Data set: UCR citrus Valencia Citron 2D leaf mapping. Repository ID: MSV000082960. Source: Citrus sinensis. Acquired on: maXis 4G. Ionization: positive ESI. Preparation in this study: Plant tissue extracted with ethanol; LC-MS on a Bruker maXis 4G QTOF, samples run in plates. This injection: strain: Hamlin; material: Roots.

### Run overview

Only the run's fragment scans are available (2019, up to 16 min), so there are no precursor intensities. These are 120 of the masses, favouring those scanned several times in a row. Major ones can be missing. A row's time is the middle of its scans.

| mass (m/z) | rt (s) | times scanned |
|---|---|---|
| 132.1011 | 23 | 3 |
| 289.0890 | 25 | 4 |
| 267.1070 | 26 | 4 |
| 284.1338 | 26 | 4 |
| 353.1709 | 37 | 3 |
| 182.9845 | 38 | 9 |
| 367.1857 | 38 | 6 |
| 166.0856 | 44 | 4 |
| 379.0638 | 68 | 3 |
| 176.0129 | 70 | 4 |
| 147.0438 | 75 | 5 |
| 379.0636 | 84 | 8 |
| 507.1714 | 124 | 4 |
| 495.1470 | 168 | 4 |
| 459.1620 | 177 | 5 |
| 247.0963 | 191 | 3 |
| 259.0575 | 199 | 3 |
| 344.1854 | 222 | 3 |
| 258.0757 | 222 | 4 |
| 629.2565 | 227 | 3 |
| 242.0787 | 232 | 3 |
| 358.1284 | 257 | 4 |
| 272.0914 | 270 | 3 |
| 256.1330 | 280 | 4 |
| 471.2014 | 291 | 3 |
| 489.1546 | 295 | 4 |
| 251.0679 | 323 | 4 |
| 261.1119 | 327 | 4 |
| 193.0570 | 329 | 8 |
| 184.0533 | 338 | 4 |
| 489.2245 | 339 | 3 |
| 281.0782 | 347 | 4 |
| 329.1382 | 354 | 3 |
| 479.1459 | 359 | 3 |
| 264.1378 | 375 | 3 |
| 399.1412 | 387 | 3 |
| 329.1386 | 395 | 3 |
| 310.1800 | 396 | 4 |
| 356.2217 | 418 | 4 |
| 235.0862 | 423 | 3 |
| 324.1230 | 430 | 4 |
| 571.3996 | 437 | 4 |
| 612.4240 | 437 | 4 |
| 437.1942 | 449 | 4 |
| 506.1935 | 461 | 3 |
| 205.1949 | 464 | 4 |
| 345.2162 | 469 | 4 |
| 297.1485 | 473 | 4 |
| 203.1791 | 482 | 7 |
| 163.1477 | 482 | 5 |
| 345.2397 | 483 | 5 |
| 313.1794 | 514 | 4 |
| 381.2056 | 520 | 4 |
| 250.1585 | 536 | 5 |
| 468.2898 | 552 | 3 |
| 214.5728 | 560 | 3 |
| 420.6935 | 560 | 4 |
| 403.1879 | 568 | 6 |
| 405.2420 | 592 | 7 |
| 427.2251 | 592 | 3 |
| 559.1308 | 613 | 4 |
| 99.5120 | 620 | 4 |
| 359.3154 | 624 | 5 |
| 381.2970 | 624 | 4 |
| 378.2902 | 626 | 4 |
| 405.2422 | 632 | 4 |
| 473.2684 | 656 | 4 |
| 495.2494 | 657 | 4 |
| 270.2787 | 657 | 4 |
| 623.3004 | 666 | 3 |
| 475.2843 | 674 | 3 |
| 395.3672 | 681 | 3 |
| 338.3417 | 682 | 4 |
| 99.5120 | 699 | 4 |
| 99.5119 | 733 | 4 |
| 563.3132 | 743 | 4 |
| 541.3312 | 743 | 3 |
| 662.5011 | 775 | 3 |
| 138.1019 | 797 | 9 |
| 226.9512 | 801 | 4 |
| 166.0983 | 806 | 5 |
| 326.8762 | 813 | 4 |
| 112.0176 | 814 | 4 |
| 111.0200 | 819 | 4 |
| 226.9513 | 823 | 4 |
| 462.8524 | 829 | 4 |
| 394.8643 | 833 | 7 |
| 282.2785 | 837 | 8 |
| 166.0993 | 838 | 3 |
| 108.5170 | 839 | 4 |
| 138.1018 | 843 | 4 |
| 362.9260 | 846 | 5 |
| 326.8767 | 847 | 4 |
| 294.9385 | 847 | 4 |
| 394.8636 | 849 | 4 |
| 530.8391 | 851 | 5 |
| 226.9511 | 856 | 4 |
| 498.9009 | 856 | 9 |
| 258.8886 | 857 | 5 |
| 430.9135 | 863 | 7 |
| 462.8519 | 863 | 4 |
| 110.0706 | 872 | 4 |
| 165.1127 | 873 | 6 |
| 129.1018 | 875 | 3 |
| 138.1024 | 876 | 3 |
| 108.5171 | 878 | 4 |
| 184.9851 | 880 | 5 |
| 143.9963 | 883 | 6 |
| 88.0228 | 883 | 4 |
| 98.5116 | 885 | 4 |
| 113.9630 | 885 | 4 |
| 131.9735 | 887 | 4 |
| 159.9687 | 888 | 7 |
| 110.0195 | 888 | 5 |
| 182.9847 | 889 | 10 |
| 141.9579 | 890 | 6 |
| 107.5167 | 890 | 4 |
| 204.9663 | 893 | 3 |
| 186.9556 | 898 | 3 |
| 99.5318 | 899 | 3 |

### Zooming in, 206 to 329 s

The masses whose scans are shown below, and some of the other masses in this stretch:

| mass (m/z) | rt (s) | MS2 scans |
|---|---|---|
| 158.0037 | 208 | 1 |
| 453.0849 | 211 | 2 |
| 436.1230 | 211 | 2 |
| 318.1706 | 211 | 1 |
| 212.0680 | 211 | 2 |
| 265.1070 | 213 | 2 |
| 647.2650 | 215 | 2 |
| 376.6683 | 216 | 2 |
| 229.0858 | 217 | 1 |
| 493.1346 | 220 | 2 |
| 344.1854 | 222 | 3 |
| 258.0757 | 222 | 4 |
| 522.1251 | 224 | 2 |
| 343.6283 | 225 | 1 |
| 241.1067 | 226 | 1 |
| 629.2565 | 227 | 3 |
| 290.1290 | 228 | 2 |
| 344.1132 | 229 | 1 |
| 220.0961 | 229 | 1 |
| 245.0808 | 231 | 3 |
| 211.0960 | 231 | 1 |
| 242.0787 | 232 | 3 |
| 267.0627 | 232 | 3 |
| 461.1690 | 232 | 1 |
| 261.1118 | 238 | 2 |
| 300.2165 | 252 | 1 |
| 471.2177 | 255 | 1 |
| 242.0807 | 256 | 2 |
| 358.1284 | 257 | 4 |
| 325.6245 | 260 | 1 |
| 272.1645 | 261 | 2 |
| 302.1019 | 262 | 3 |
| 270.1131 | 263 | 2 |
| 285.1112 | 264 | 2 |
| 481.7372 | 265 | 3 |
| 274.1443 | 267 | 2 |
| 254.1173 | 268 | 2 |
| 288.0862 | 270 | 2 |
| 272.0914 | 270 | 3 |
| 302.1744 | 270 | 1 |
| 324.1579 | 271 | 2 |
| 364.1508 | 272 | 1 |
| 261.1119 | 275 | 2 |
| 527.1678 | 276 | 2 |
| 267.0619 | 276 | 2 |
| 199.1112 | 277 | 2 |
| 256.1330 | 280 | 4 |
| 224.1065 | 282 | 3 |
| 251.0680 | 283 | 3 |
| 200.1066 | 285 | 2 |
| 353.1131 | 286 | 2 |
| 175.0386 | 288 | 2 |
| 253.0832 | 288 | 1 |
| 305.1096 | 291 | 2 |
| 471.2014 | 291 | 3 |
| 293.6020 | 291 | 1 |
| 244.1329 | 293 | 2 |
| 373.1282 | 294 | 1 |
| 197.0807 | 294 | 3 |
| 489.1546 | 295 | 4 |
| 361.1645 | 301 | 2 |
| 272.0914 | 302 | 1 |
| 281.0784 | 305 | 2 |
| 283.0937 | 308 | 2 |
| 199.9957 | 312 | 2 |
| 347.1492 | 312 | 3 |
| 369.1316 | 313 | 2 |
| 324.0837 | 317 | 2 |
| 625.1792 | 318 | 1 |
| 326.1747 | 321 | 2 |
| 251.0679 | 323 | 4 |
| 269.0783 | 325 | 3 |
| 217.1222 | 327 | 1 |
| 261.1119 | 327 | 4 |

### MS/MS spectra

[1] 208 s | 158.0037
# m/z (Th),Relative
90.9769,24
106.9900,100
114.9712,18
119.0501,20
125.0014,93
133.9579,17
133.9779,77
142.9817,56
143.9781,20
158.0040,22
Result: Reads as inorganic or metal-containing ion. A better scan would help confirm this.

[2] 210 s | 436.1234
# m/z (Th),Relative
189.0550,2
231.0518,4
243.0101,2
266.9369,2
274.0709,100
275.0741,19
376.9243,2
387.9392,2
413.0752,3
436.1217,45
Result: C20H22NO10+; most likely C20H21NO10 as [M+H]+. No structure assigned.
Peaks: 274.0709 C14H12NO5+ loss of C6H10O5; 436.1217 precursor

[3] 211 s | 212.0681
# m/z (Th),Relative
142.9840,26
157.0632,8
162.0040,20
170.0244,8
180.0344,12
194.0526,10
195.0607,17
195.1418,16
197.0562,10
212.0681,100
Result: The ion is C11H11NNaO2+. This ion alone may not settle the call.

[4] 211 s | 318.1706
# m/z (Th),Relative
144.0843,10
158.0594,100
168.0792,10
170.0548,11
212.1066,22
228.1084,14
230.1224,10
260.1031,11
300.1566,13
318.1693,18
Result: Tentative composition C18H24NO4+.
Peaks: 158.0594 C10H8NO+ loss of C8H16O3; 168.0792 C12H10N+ loss of C6H14O4; 212.1066 C14H14NO+ loss of C4H10O3; 300.1566 C18H22NO3+ loss of H2O; 318.1693 precursor

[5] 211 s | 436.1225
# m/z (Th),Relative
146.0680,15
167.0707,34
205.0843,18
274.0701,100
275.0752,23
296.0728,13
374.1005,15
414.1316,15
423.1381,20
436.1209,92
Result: C20H22NO10+; most likely C20H21NO10 as [M+H]+. No structure assigned. A better scan would help confirm this.
Peaks: 167.0707 C9H11O3+; 205.0843 C12H13O3+; 274.0701 C14H12NO5+ loss of C6H10O5; 436.1209 precursor

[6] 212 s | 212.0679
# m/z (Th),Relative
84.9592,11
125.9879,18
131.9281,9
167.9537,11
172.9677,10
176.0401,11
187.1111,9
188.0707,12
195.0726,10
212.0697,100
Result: Tentative composition C11H11NNaO2+. This ion alone may not settle the call.

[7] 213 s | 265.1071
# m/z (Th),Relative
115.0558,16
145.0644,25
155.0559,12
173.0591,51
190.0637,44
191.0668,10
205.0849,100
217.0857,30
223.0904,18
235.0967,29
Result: The ion is C14H17O5+.
Peaks: 145.0644 C10H9O+ loss of C4H8O4; 173.0591 C11H9O2+ loss of C3H8O3; 205.0849 C12H13O3+ loss of C2H4O2; 217.0857 C13H13O3+ loss of CH4O2; 235.0967 C13H15O4+ loss of CH2O
Structure candidates for C14H16O5 [M+H]+, most likely first: COC(=O)C=CC=Cc1cc(OC)c(O)c(OC)c1 (0.13); none of these (0.87)

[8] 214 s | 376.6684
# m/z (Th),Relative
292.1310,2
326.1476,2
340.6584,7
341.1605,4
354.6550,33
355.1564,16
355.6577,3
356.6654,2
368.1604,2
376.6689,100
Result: Reads as inorganic or metal-containing ion. A better scan would help confirm this.

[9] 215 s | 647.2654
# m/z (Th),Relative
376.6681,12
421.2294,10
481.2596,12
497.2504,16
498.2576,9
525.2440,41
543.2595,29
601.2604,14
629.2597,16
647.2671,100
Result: Tentative composition C31H44NaO13+. A better scan would help confirm this.
Peaks: 601.2604 C30H42NaO11+ loss of CH2O2; 629.2597 C31H42NaO12+ loss of H2O; 647.2671 precursor

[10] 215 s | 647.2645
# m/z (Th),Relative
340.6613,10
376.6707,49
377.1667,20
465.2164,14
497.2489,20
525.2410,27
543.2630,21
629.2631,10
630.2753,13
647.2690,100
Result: Tentative composition C31H44NaO13+. A better scan would help confirm this.
Peaks: 377.1667 C13H29O12+; 525.2410 C28H38NaO8+ loss of C3H6O5; 543.2630 C30H39O9+; 647.2690 precursor

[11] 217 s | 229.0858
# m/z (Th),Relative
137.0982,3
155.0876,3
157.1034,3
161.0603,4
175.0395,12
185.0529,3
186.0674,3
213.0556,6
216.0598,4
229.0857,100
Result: The ion is C14H13O3+.

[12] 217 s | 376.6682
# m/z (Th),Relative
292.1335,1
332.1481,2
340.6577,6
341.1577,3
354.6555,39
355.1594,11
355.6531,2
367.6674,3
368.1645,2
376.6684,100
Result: Reads as inorganic or metal-containing ion. A better scan would help confirm this.

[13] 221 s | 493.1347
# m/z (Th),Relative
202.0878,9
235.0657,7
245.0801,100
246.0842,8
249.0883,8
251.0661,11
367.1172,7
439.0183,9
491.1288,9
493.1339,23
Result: Tentative composition C23H25O12+. A better scan would help confirm this.
Peaks: 245.0801 C14H13O4+; 367.1172 C21H19O6+ loss of C2H6O6

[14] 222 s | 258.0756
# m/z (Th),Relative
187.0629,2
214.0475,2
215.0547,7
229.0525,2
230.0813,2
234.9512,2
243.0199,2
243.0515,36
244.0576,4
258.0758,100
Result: Tentative composition C14H12NO4+. A better scan would help confirm this.
Peaks: 230.0813 C13H12NO3+ loss of CO; 258.0758 precursor

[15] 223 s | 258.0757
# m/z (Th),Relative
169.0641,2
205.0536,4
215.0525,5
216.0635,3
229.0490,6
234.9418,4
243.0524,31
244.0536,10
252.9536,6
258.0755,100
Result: Tentative composition C14H12NO4+.
Peaks: 169.0641 C12H9O+ loss of C2H3NO3; 216.0635 C12H10NO3+ loss of C2H2O; 229.0490 C13H9O4+ loss of CH3N; 258.0755 precursor

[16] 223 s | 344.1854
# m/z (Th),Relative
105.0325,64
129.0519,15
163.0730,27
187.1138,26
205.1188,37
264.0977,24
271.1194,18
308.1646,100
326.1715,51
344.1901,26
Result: Tentative composition C20H26NO4+. Some main peaks are unassigned, so the spectrum may be mixed.

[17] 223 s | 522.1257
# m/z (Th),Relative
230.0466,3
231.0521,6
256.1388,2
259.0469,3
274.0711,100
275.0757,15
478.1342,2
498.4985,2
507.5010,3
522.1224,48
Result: Formula candidates: C23H24NO13+, score 0.33.

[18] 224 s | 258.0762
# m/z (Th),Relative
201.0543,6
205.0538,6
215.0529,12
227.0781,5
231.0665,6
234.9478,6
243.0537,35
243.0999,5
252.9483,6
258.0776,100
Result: Tentative composition C14H12NO4+.
Peaks: 201.0543 C12H9O3+ loss of C2H3NO; 231.0665 C13H11O4+ loss of HCN; 258.0776 precursor

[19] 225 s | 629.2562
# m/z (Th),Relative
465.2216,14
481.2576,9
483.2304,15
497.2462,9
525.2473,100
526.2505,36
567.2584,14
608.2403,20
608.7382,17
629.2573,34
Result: C31H42NaO12+; most likely C31H42O12 as [M+Na]+. No structure assigned.
Peaks: 465.2216 C26H34NaO6+ loss of C5H8O6; 483.2304 C26H36NaO7+ loss of C5H6O5; 497.2462 C27H38NaO7+ loss of C4H4O5; 567.2584 C30H40NaO9+ loss of CH2O3; 629.2573 precursor

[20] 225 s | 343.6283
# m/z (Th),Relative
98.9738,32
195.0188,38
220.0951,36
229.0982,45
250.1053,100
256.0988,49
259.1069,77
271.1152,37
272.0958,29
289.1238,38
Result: No confident match or formula.

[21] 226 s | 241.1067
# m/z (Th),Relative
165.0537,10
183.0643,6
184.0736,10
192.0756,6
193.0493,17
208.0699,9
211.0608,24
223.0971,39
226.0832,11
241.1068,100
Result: The ion is C12H17O5+. Likely class: Organooxygen compounds.
Peaks: 165.0537 C9H9O3+ loss of C3H8O2; 183.0643 C9H11O4+ loss of C3H6O; 193.0493 C10H9O4+; 211.0608 C10H11O5+ loss of C2H6; 223.0971 C12H15O4+ loss of H2O; 241.1068 precursor

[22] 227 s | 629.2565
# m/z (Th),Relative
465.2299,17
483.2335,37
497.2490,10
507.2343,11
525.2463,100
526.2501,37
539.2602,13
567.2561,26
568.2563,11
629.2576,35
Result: Tentative composition C31H42NaO12+.
Peaks: 567.2561 C30H40NaO9+ loss of CH2O3; 629.2576 precursor

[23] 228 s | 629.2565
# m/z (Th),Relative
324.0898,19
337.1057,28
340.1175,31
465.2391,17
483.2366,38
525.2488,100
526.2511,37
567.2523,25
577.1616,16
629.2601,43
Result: Tentative composition C31H42NaO12+.
Peaks: 567.2523 C30H40NaO9+ loss of CH2O3; 629.2601 precursor

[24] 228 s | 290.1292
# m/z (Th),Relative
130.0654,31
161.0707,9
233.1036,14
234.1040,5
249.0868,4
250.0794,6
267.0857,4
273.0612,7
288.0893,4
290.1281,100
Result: Tentative composition C18H16N3O+.

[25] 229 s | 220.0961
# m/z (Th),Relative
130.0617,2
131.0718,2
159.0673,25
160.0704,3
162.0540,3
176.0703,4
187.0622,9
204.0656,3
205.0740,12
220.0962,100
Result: The ion is C12H14NO3+.
Peaks: 162.0540 C9H8NO2+ loss of C3H6O; 176.0703 C10H10NO2+ loss of C2H4O; 204.0656 C11H10NO3+ loss of CH4; 220.0962 precursor

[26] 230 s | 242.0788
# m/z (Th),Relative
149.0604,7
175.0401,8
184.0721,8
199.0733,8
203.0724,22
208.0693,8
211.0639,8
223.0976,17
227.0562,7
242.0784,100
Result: Neutral losses: HNCO to 199.0733.

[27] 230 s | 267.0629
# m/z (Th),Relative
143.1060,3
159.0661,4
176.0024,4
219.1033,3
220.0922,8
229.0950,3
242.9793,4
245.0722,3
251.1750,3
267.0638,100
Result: The ion is C14H12NaO4+. This ion alone may not settle the call.

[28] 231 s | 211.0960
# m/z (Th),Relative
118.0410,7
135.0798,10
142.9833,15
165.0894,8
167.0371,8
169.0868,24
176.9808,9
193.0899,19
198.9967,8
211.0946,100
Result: C11H15O4+; most likely C11H14O4 as [M+H]+. No structure assigned.

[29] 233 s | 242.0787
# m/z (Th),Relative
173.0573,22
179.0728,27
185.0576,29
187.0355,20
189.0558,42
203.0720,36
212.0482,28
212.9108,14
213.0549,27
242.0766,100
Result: Tentative composition C12H13NNaO3+. A better scan would help confirm this.

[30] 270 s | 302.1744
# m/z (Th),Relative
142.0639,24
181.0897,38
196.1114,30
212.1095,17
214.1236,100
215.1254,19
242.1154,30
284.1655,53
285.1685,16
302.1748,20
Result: C18H24NO3+; most likely C18H23NO3 as [M+H]+. No structure assigned. Likely class: Indoles and derivatives.
Peaks: 142.0639 C10H8N+ loss of C8H16O3; 196.1114 C14H14N+ loss of C4H10O3; 214.1236 C14H16NO+ loss of C4H8O2; 242.1154 C15H16NO2+ loss of C3H8O; 284.1655 C18H22NO2+ loss of H2O; 302.1748 precursor

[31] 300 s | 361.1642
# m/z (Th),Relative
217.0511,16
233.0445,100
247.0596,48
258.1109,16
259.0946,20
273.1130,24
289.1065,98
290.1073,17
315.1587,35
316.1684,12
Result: C20H25O6+; most likely C20H24O6 as [M+H]+. No structure assigned.
Peaks: 217.0511 C12H9O4+ loss of C8H16O2; 233.0445 C12H9O5+ loss of C8H16O; 247.0596 C13H11O5+ loss of C7H14O; 259.0946 C15H15O4+ loss of C5H10O2; 273.1130 C16H17O4+ loss of C4H8O2; 289.1065 C16H17O5+ loss of C4H8O; 315.1587 C19H23O4+ loss of CH2O2

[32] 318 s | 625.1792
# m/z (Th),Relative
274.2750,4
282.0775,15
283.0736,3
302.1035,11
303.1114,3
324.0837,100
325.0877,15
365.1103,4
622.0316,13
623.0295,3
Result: The ion is C32H30N2NaO10+.
Peaks: 302.1035 C16H16NO5+

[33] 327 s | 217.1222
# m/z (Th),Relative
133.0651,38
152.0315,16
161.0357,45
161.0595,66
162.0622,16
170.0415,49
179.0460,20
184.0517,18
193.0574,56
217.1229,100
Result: The ion is C14H17O2+. Some main peaks are unassigned, so the spectrum may be mixed.

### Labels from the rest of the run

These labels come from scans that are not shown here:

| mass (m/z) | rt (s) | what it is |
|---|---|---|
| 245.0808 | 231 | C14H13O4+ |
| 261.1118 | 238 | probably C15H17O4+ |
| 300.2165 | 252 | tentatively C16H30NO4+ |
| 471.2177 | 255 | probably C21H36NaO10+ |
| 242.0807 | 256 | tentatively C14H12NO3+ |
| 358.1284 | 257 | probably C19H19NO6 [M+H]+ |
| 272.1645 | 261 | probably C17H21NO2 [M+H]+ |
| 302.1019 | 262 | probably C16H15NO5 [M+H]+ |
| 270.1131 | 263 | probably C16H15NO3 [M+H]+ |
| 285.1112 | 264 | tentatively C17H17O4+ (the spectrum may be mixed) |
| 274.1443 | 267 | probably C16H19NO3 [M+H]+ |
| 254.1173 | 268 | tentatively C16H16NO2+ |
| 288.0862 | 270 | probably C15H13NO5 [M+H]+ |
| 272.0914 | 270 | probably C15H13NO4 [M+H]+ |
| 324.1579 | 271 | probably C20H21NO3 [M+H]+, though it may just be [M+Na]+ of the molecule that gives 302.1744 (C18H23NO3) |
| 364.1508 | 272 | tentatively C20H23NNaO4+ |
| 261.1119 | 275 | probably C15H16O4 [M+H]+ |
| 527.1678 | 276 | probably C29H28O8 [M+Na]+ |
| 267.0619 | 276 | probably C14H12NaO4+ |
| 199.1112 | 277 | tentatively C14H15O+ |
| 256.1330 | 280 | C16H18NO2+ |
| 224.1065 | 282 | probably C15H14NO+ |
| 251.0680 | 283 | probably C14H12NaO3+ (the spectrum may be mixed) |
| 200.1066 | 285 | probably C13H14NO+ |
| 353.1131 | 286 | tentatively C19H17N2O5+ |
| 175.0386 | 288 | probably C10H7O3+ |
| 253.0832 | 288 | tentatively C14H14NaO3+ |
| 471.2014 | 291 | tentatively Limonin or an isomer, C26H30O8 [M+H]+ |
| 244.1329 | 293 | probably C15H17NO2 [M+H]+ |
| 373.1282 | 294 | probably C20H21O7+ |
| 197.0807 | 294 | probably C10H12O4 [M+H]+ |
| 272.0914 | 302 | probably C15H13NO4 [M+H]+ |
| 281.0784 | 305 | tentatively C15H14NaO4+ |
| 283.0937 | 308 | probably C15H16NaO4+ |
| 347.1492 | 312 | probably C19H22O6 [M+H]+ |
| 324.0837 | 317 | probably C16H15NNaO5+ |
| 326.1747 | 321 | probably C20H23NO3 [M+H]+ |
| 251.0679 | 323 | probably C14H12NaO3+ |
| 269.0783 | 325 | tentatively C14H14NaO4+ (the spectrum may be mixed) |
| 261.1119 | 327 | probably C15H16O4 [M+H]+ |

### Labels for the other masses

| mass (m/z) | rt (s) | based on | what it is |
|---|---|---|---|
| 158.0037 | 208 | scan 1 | probably an inorganic or metal-containing ion |
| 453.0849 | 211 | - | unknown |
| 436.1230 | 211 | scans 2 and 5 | probably C20H21NO10 [M+H]+ |
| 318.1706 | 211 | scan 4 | tentatively C18H24NO4+ |
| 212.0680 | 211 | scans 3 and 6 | probably C11H11NNaO2+ |
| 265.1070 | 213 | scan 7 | C14H17O5+ |
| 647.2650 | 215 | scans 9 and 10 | tentatively C31H44NaO13+ |
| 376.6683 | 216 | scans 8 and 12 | probably an inorganic or metal-containing ion |
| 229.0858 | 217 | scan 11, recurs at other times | probably C14H13O3+ (perhaps background, or a peak's tail) |
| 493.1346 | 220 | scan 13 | tentatively C23H25O12+ |
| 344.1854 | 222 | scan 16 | tentatively C20H26NO4+ (the spectrum may be mixed) |
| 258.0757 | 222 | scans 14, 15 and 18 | tentatively C14H12NO4+ |
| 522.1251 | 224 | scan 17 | unknown |
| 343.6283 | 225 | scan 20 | unknown |
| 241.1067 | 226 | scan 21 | C12H17O5+ |
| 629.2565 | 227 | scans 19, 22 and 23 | probably C31H42O12 [M+Na]+ |
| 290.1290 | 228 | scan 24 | tentatively C18H16N3O+ |
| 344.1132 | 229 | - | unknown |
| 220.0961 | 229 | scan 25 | C12H14NO3+ |
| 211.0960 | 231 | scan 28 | probably C11H14O4 [M+H]+ |
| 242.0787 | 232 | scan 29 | tentatively C12H13NNaO3+ |
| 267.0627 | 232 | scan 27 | probably C14H12NaO4+ |
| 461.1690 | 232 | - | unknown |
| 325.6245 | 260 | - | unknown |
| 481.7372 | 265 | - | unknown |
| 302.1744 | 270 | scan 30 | probably C18H23NO3 [M+H]+ |
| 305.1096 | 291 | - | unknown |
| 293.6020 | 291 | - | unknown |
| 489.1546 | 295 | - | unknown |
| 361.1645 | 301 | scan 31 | probably C20H24O6 [M+H]+ |
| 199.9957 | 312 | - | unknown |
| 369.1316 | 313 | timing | probably [M+Na]+ of the molecule that gives 347.1492 (C19H22O6) |
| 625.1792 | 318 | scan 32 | C32H30N2NaO10+ |
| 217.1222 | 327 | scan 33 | probably C14H17O2+ (the spectrum may be mixed) |

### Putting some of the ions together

- At 312 s, 2 masses probably come from one molecule, C19H22O6: 347.1492 [M+H]+ and 369.1316 [M+Na]+.